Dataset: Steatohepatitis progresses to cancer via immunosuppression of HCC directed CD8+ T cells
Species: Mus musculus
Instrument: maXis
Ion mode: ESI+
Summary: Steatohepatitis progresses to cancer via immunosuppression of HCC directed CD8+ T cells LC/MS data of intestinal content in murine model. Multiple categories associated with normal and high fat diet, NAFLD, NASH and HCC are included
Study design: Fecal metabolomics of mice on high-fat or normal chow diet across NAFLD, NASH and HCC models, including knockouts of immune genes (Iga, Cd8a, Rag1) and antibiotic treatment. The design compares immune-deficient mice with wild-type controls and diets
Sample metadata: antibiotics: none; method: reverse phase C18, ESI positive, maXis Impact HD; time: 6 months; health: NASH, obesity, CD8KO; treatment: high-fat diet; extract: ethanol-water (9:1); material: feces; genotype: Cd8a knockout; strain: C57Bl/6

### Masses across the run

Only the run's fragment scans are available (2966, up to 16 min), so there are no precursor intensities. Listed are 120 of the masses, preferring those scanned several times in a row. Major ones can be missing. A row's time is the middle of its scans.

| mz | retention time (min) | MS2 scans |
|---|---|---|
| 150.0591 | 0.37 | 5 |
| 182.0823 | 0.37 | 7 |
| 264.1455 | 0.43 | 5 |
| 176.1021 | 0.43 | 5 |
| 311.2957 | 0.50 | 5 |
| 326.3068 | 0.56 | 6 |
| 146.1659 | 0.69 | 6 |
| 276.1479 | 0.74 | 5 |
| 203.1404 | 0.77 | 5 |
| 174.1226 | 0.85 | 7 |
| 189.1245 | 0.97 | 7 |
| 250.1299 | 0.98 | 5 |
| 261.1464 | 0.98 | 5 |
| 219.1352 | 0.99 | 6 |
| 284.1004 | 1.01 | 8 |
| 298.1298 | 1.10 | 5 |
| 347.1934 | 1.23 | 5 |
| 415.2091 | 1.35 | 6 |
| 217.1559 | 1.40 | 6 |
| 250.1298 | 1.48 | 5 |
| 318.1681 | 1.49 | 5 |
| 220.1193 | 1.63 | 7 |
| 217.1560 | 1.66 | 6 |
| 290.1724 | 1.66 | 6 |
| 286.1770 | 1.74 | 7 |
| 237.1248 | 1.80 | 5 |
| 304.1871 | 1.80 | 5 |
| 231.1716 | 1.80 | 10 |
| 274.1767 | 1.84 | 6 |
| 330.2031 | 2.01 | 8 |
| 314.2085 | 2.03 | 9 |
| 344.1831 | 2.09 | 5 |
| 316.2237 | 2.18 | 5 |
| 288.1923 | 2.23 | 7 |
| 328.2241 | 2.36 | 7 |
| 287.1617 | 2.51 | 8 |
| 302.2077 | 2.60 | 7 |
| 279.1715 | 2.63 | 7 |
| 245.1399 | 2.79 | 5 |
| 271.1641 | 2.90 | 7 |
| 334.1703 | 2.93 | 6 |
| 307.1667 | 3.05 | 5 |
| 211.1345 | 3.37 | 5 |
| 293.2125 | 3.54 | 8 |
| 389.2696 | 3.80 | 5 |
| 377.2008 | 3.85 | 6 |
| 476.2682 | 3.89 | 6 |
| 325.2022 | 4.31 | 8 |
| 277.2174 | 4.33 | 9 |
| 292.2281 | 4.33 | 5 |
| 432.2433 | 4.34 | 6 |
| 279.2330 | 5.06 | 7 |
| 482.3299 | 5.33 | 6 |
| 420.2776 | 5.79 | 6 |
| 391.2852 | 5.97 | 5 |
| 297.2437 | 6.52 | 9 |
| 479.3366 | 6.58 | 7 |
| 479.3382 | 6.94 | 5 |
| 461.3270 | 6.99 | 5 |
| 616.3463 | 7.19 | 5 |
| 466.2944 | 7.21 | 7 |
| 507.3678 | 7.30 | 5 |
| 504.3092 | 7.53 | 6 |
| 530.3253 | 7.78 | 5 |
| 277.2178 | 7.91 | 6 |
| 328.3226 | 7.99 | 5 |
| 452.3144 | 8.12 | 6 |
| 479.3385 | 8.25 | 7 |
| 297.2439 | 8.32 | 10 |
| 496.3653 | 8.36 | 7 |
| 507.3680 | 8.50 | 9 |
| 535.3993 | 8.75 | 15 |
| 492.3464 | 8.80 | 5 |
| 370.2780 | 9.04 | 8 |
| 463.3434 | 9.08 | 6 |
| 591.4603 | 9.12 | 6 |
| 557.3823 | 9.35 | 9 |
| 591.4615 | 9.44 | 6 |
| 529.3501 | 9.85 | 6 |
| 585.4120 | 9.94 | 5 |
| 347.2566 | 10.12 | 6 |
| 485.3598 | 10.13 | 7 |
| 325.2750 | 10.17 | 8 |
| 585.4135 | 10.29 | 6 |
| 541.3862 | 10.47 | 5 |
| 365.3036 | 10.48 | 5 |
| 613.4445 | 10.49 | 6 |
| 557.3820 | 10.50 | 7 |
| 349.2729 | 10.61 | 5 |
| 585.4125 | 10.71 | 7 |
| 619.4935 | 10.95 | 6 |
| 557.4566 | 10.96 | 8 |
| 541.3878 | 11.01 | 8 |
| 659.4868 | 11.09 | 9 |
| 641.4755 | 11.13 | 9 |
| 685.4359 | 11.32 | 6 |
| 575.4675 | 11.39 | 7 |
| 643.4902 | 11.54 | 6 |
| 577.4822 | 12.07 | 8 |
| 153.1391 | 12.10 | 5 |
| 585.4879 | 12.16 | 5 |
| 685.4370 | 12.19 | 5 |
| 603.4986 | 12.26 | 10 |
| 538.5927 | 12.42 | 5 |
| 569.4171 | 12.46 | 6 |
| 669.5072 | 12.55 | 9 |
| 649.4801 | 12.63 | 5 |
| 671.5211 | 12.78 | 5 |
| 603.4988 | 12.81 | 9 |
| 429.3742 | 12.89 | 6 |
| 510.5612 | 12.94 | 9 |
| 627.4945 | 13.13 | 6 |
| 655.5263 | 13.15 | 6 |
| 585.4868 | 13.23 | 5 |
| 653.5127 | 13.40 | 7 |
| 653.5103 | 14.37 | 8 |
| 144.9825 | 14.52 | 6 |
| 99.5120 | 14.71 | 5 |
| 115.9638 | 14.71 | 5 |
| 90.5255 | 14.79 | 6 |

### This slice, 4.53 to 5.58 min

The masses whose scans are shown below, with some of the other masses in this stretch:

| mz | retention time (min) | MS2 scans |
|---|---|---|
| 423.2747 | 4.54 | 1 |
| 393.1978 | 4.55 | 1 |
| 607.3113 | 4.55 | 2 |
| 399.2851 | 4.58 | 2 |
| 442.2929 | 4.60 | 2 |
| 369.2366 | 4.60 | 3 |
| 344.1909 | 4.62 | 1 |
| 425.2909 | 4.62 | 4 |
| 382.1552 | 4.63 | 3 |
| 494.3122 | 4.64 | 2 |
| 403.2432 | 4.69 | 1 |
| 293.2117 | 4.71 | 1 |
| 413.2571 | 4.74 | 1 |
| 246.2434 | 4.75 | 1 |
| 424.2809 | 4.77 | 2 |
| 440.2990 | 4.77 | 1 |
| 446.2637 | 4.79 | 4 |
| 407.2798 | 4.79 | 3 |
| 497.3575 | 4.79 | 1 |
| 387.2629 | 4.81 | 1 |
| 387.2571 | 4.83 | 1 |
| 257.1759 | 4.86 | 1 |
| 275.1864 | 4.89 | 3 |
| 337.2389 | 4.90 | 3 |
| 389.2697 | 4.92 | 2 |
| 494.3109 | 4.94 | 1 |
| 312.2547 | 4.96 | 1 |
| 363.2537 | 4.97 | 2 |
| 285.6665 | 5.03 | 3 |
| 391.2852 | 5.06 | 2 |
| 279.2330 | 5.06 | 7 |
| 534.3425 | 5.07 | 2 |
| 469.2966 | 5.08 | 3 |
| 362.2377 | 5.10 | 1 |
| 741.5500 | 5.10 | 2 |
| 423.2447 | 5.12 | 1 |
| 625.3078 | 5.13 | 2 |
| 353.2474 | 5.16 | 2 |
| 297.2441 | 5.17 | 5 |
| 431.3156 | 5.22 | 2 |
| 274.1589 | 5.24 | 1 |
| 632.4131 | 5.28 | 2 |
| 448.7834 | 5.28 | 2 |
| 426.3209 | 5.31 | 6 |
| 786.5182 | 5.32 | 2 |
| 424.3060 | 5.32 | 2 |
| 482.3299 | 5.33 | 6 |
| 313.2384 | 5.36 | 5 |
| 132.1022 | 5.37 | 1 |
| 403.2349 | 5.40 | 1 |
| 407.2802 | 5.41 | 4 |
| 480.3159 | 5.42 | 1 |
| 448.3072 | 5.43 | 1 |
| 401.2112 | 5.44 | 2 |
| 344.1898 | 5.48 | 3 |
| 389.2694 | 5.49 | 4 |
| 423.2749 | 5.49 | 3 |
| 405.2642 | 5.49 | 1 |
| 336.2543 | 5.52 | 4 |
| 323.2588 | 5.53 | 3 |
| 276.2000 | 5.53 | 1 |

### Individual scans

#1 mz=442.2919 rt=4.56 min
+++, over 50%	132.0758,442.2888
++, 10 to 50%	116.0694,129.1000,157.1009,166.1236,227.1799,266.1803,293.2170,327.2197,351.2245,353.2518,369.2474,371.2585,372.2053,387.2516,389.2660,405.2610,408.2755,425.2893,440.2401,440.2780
Low-mass fragments fit 116.0694 C5H10NO2+. No formula scored well. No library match.

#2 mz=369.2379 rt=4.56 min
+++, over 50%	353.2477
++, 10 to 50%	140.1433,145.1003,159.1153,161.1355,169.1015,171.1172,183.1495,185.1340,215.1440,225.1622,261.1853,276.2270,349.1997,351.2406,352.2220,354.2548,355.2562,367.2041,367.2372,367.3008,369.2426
Low-mass fragments fit 171.1172 C13H15+, 169.1015 C13H13+, 140.1433 C9H18N+. No formula scored well. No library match.

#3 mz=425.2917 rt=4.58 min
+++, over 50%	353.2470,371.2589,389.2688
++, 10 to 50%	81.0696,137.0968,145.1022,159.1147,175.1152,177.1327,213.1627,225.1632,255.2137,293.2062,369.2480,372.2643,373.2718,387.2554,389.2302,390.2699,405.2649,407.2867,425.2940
Mass differences fit 2 H2O to 389.2688, 3 H2O to 371.2589. Ion C24H41O6+, likely [M+H]+ of C24H40O6; structure open. Class: Steroids and steroid derivatives.

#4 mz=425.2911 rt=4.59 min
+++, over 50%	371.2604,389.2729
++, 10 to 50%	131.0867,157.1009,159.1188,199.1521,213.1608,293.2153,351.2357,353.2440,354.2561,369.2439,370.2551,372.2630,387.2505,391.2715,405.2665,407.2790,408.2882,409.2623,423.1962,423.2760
Mass differences fit H2O to 407.2790, 2 H2O to 389.2729, 3 H2O to 371.2604. Ion formula probably C24H41O6+.

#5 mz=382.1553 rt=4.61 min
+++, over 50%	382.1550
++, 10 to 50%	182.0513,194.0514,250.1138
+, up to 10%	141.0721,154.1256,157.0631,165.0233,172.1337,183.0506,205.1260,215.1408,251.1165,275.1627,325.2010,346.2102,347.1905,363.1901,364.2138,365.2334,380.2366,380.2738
Mass differences fit C5H8O4 to 250.1138. [M+H]+ of C16H23N5O4S; best candidate, uncertain: CSc1nc(NCC=C(C)C)c2ncn(C3OC(CO)C(O)C3O)c2n1.
Possible structures for C16H23N5O4S [M+H]+ (probability):
  CSc1nc(NCC=C(C)C)c2ncn(C3OC(CO)C(O)C3O)c2n1 (55%)
  C=C(C)CCNc1nc(SC)nc2c1ncn2C1OC(CO)C(O)C1O (3%)
  other (42%)

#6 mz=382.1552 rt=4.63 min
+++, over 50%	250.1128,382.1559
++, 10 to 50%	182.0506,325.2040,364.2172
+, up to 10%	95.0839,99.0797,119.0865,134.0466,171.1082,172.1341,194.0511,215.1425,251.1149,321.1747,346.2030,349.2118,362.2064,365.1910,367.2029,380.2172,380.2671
Mass differences fit C5H8O4 to 250.1128. Ion C16H24N5O4S+, likely [M+H]+ of C16H23N5O4S; structure open.
Possible structures for C16H23N5O4S [M+H]+ (probability):
  CSc1nc(NCC=C(C)C)c2ncn(C3OC(CO)C(O)C3O)c2n1 (48%)
  C=C(C)CCNc1nc(SC)nc2c1ncn2C1OC(CO)C(O)C1O (5%)
  other (47%)

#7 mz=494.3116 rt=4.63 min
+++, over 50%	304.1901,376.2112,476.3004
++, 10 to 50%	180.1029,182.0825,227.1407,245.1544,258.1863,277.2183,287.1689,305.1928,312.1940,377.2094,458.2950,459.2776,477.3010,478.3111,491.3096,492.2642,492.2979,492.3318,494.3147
Mass differences fit H2O to 476.3004, H2O + NH3 to 459.2776. Ion formula probably C27H44NO7+.

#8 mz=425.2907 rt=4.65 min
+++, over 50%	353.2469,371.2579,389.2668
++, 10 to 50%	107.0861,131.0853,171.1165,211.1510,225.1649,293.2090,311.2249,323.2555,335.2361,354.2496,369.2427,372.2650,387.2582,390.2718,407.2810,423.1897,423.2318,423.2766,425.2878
Ion C24H41O6+, likely [M+H]+ of C24H40O6; structure open. Class: Steroids and steroid derivatives.

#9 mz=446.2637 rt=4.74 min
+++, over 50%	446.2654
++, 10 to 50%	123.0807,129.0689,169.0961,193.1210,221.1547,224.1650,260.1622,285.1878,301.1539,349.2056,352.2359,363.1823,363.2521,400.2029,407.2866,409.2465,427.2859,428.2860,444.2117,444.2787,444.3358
Ion C22H37N3NaO5+, likely [M+Na]+ of C22H37N3O5; structure open. Another ion of the same compound would help confirm this.

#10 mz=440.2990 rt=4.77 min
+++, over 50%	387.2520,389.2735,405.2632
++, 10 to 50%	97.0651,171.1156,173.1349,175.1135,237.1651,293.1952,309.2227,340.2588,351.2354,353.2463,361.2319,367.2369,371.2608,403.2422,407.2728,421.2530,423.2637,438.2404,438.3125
Mass differences fit H2O + NH3 to 405.2632. Formula candidates: C24H42NO6+ 0.22. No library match.

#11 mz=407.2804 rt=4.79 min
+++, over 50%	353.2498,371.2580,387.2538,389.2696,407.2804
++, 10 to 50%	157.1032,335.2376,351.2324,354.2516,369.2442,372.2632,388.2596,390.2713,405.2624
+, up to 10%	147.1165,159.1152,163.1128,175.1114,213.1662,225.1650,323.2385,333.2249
The ion is C24H39O5+. Class: Steroids and steroid derivatives.

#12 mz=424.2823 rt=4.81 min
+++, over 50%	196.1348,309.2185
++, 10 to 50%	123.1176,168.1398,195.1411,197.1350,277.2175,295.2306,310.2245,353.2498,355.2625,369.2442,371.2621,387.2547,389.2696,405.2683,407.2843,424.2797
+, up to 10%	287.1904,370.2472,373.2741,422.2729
Comes out with scan 9, and together they fit one molecule, C22H37N3O5, as [M+Na]+ there and [M+H]+ here. So this ion is probably C22H38N3O5+.

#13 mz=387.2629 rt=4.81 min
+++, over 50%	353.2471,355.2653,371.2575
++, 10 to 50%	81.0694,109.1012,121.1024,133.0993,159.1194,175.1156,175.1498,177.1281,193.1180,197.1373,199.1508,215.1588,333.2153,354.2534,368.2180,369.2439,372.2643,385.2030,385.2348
Ion formula probably C18H35N4O5+. This spectrum alone may not be enough to confirm it.

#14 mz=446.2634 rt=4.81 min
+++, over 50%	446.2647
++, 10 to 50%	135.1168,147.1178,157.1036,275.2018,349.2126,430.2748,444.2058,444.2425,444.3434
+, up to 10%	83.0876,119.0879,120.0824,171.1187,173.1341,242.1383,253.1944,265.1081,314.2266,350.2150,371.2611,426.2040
Ion C22H37N3NaO5+, likely [M+Na]+ of C22H37N3O5; structure open. Another ion of the same compound would help confirm this.

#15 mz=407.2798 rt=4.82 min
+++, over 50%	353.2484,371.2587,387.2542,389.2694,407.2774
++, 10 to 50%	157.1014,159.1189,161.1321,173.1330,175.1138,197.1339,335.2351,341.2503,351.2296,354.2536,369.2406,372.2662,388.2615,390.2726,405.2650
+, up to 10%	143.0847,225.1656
The ion is C24H39O5+. Class: Steroids and steroid derivatives.

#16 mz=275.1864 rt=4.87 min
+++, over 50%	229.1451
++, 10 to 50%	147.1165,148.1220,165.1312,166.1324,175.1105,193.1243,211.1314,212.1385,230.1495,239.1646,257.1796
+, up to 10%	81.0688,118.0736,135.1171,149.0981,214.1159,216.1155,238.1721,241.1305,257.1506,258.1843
Ion C14H27O5+, likely [M+H]+ of C14H26O5; structure open.
Possible structures for C14H26O5 [M+H]+ (probability):
  12-ethoxy-3-hydroxy-12-oxododecanoic acid, CCOC(=O)CCCCCCCCC(O)CC(=O)O (21%)
  CCOC(=O)CC(O)CCCCCCCCC(=O)O (in silico) (9%)
  other (70%)

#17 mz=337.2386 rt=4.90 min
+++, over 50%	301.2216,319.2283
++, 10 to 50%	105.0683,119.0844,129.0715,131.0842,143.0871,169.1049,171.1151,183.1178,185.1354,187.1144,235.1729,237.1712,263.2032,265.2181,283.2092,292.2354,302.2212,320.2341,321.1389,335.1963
The ion is C20H33O4+.

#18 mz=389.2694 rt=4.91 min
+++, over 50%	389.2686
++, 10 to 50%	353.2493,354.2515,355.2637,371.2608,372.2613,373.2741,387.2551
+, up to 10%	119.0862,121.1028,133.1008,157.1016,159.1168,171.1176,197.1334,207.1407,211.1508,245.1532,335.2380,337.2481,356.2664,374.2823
The ion is C24H37O4+. Class: Steroids and steroid derivatives.

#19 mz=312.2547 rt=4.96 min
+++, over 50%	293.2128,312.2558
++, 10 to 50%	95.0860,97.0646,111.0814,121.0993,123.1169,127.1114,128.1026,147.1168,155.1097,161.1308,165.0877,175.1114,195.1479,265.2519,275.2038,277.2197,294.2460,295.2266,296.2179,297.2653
Mass differences fit NH3 to 295.2266, H2O to 294.2460, H2O + NH3 to 277.2197. Ion formula probably C18H34NO3+. This spectrum alone may not be enough to confirm it.

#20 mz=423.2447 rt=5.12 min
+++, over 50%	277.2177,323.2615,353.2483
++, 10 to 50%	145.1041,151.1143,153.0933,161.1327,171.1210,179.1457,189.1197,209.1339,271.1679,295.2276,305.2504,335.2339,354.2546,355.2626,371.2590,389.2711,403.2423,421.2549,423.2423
Low-mass fragments fit 161.1327 C12H17+. No formula scored well. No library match.

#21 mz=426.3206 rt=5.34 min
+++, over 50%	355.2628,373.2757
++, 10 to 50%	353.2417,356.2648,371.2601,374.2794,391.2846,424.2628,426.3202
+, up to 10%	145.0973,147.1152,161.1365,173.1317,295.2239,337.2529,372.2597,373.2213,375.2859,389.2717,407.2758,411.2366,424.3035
Level 3: C24H40O5 | [M+NH4]+ | cholic acid or isomer | C1(O)CCC2(C)C(C1)CC(O)C1C2CC(O)C2(C)C(C(C)CCC(=O)O)CCC12. Belongs to Lipids and lipid-like molecules / Steroids and steroid derivatives.

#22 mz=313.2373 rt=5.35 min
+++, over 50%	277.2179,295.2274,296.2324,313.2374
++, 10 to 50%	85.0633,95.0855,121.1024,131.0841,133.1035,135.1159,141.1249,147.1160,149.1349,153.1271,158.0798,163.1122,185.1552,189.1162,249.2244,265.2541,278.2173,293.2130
The ion is C18H33O4+.

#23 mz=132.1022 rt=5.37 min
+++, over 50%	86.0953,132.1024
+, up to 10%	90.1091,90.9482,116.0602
Ion C6H14NO2+, likely [M+H]+ of C6H13NO2; structure open. Class: Carboxylic acids and derivatives.

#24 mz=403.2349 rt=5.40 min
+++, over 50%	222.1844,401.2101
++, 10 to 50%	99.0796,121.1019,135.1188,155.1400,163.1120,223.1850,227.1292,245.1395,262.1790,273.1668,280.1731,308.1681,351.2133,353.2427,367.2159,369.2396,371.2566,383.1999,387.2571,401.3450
Mass differences fit 2 H2O to 367.2159. Low-mass fragments fit 121.1019 C9H13+. No formula scored well. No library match.

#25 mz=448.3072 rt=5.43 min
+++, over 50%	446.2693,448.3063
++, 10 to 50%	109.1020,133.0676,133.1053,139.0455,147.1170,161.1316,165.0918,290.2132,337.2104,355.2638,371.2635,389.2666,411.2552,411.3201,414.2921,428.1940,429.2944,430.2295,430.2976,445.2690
Mass differences fit H2O to 430.2976. Low-mass fragments fit 109.1020 C8H13+. No formula scored well. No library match.

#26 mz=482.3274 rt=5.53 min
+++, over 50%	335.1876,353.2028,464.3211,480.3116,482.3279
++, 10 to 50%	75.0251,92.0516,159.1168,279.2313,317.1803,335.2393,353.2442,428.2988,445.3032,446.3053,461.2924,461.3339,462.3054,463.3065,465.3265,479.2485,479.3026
Mass differences fit 2 H2O to 446.3053, 3 H2O to 428.2988. Tentatively CSCCNC(=O)CCC(C)C1CCC2C3C(O)CC4CC(O)CCC4(C)C3CC(O)C12C or a related isomer (C27H47NO4S, [M+H]+). Class: Steroids and steroid derivatives. A better scan would help confirm this.
Possible structures for C27H47NO4S [M+H]+ (probability):
  CSCCNC(=O)CCC(C)C1CCC2C3C(O)CC4CC(O)CCC4(C)C3CC(O)C12C (33%)
  CSCCNC(=O)CCC(C)C1CCC2C3C(O)C(O)C4CC(O)CCC4(C)C3CCC12C (10%)
  other (57%)

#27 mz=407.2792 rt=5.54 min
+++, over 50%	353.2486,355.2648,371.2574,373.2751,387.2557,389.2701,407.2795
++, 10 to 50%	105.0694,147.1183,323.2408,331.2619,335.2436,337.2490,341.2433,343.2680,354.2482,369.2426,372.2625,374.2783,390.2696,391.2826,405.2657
Mass differences fit H2O to 389.2701, 2 H2O to 371.2574, 3 H2O to 353.2486. The ion is C24H39O5+.

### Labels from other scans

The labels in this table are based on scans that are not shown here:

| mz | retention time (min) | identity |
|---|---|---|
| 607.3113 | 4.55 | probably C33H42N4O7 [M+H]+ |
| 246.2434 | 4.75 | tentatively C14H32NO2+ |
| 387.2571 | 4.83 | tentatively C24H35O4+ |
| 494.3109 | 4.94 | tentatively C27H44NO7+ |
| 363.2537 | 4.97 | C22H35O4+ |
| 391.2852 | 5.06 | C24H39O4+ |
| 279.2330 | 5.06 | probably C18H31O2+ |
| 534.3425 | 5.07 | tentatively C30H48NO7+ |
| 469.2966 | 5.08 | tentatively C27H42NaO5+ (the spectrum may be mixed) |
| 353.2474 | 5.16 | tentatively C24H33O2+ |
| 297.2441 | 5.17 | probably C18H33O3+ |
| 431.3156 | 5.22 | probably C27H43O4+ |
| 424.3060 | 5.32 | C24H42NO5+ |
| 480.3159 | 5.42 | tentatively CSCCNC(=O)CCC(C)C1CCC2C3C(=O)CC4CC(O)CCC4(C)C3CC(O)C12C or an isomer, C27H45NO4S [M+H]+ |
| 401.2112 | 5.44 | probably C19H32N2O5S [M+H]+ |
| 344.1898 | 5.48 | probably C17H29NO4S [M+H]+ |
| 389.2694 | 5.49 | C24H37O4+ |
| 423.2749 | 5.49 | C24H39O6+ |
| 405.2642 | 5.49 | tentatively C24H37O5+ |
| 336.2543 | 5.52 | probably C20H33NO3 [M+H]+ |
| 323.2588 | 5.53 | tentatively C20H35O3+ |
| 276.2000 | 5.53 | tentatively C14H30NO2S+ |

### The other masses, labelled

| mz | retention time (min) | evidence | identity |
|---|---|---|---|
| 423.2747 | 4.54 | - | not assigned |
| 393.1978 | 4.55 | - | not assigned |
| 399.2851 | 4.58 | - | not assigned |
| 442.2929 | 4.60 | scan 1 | not assigned |
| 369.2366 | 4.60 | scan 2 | not assigned |
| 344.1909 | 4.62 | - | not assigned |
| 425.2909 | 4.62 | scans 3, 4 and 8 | probably C24H40O6 [M+H]+ |
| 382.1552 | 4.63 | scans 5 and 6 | tentatively CSc1nc(NCC=C(C)C)c2ncn(C3OC(CO)C(O)C3O)c2n1, C16H23N5O4S [M+H]+ |
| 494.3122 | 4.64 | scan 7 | tentatively C27H44NO7+ |
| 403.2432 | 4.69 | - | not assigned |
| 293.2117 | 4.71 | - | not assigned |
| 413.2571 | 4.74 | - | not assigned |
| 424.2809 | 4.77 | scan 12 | probably C22H37N3O5 [M+H]+ |
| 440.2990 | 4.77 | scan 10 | not assigned |
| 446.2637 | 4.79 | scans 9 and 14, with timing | probably [M+Na]+ of the molecule that gives 424.2809 (C22H37N3O5) |
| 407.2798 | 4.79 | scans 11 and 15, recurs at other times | C24H39O5+ (perhaps background, or a peak's tail) |
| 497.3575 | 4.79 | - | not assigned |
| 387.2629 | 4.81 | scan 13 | tentatively C18H35N4O5+ |
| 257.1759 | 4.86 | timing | probably [M+H-H2O]+ of the molecule that gives 275.1864 (C14H26O5) |
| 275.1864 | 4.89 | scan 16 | probably C14H26O5 [M+H]+ |
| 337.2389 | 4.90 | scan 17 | C20H33O4+ |
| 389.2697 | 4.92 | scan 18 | C24H37O4+ |
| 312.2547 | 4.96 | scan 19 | tentatively C18H34NO3+ |
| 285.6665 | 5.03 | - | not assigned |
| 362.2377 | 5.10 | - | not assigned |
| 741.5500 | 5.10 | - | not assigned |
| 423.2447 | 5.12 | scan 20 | not assigned |
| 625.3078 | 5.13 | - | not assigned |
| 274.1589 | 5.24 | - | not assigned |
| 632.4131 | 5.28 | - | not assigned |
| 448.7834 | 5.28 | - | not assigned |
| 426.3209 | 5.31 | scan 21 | tentatively cholic acid or an isomer, C24H40O5 [M+NH4]+ |
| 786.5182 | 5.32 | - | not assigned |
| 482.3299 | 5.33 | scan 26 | tentatively CSCCNC(=O)CCC(C)C1CCC2C3C(O)CC4CC(O)CCC4(C)C3CC(O)C12C or an isomer, C27H47NO4S [M+H]+ |
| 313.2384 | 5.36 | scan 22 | C18H33O4+ |
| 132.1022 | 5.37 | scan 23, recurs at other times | probably C6H13NO2 [M+H]+ (perhaps background, or a peak's tail) |
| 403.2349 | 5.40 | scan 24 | not assigned |
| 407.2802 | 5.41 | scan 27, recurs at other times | probably C24H39O5+ (perhaps background, or a peak's tail) |
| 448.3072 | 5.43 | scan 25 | not assigned |

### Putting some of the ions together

- At 4.77 min, 2 masses probably come from one molecule, C22H37N3O5: 424.2809 [M+H]+ and 446.2637 [M+Na]+.
- At 4.89 min, 2 masses probably come from one molecule, C14H26O5: 275.1864 [M+H]+ and 257.1759 [M+H-H2O]+.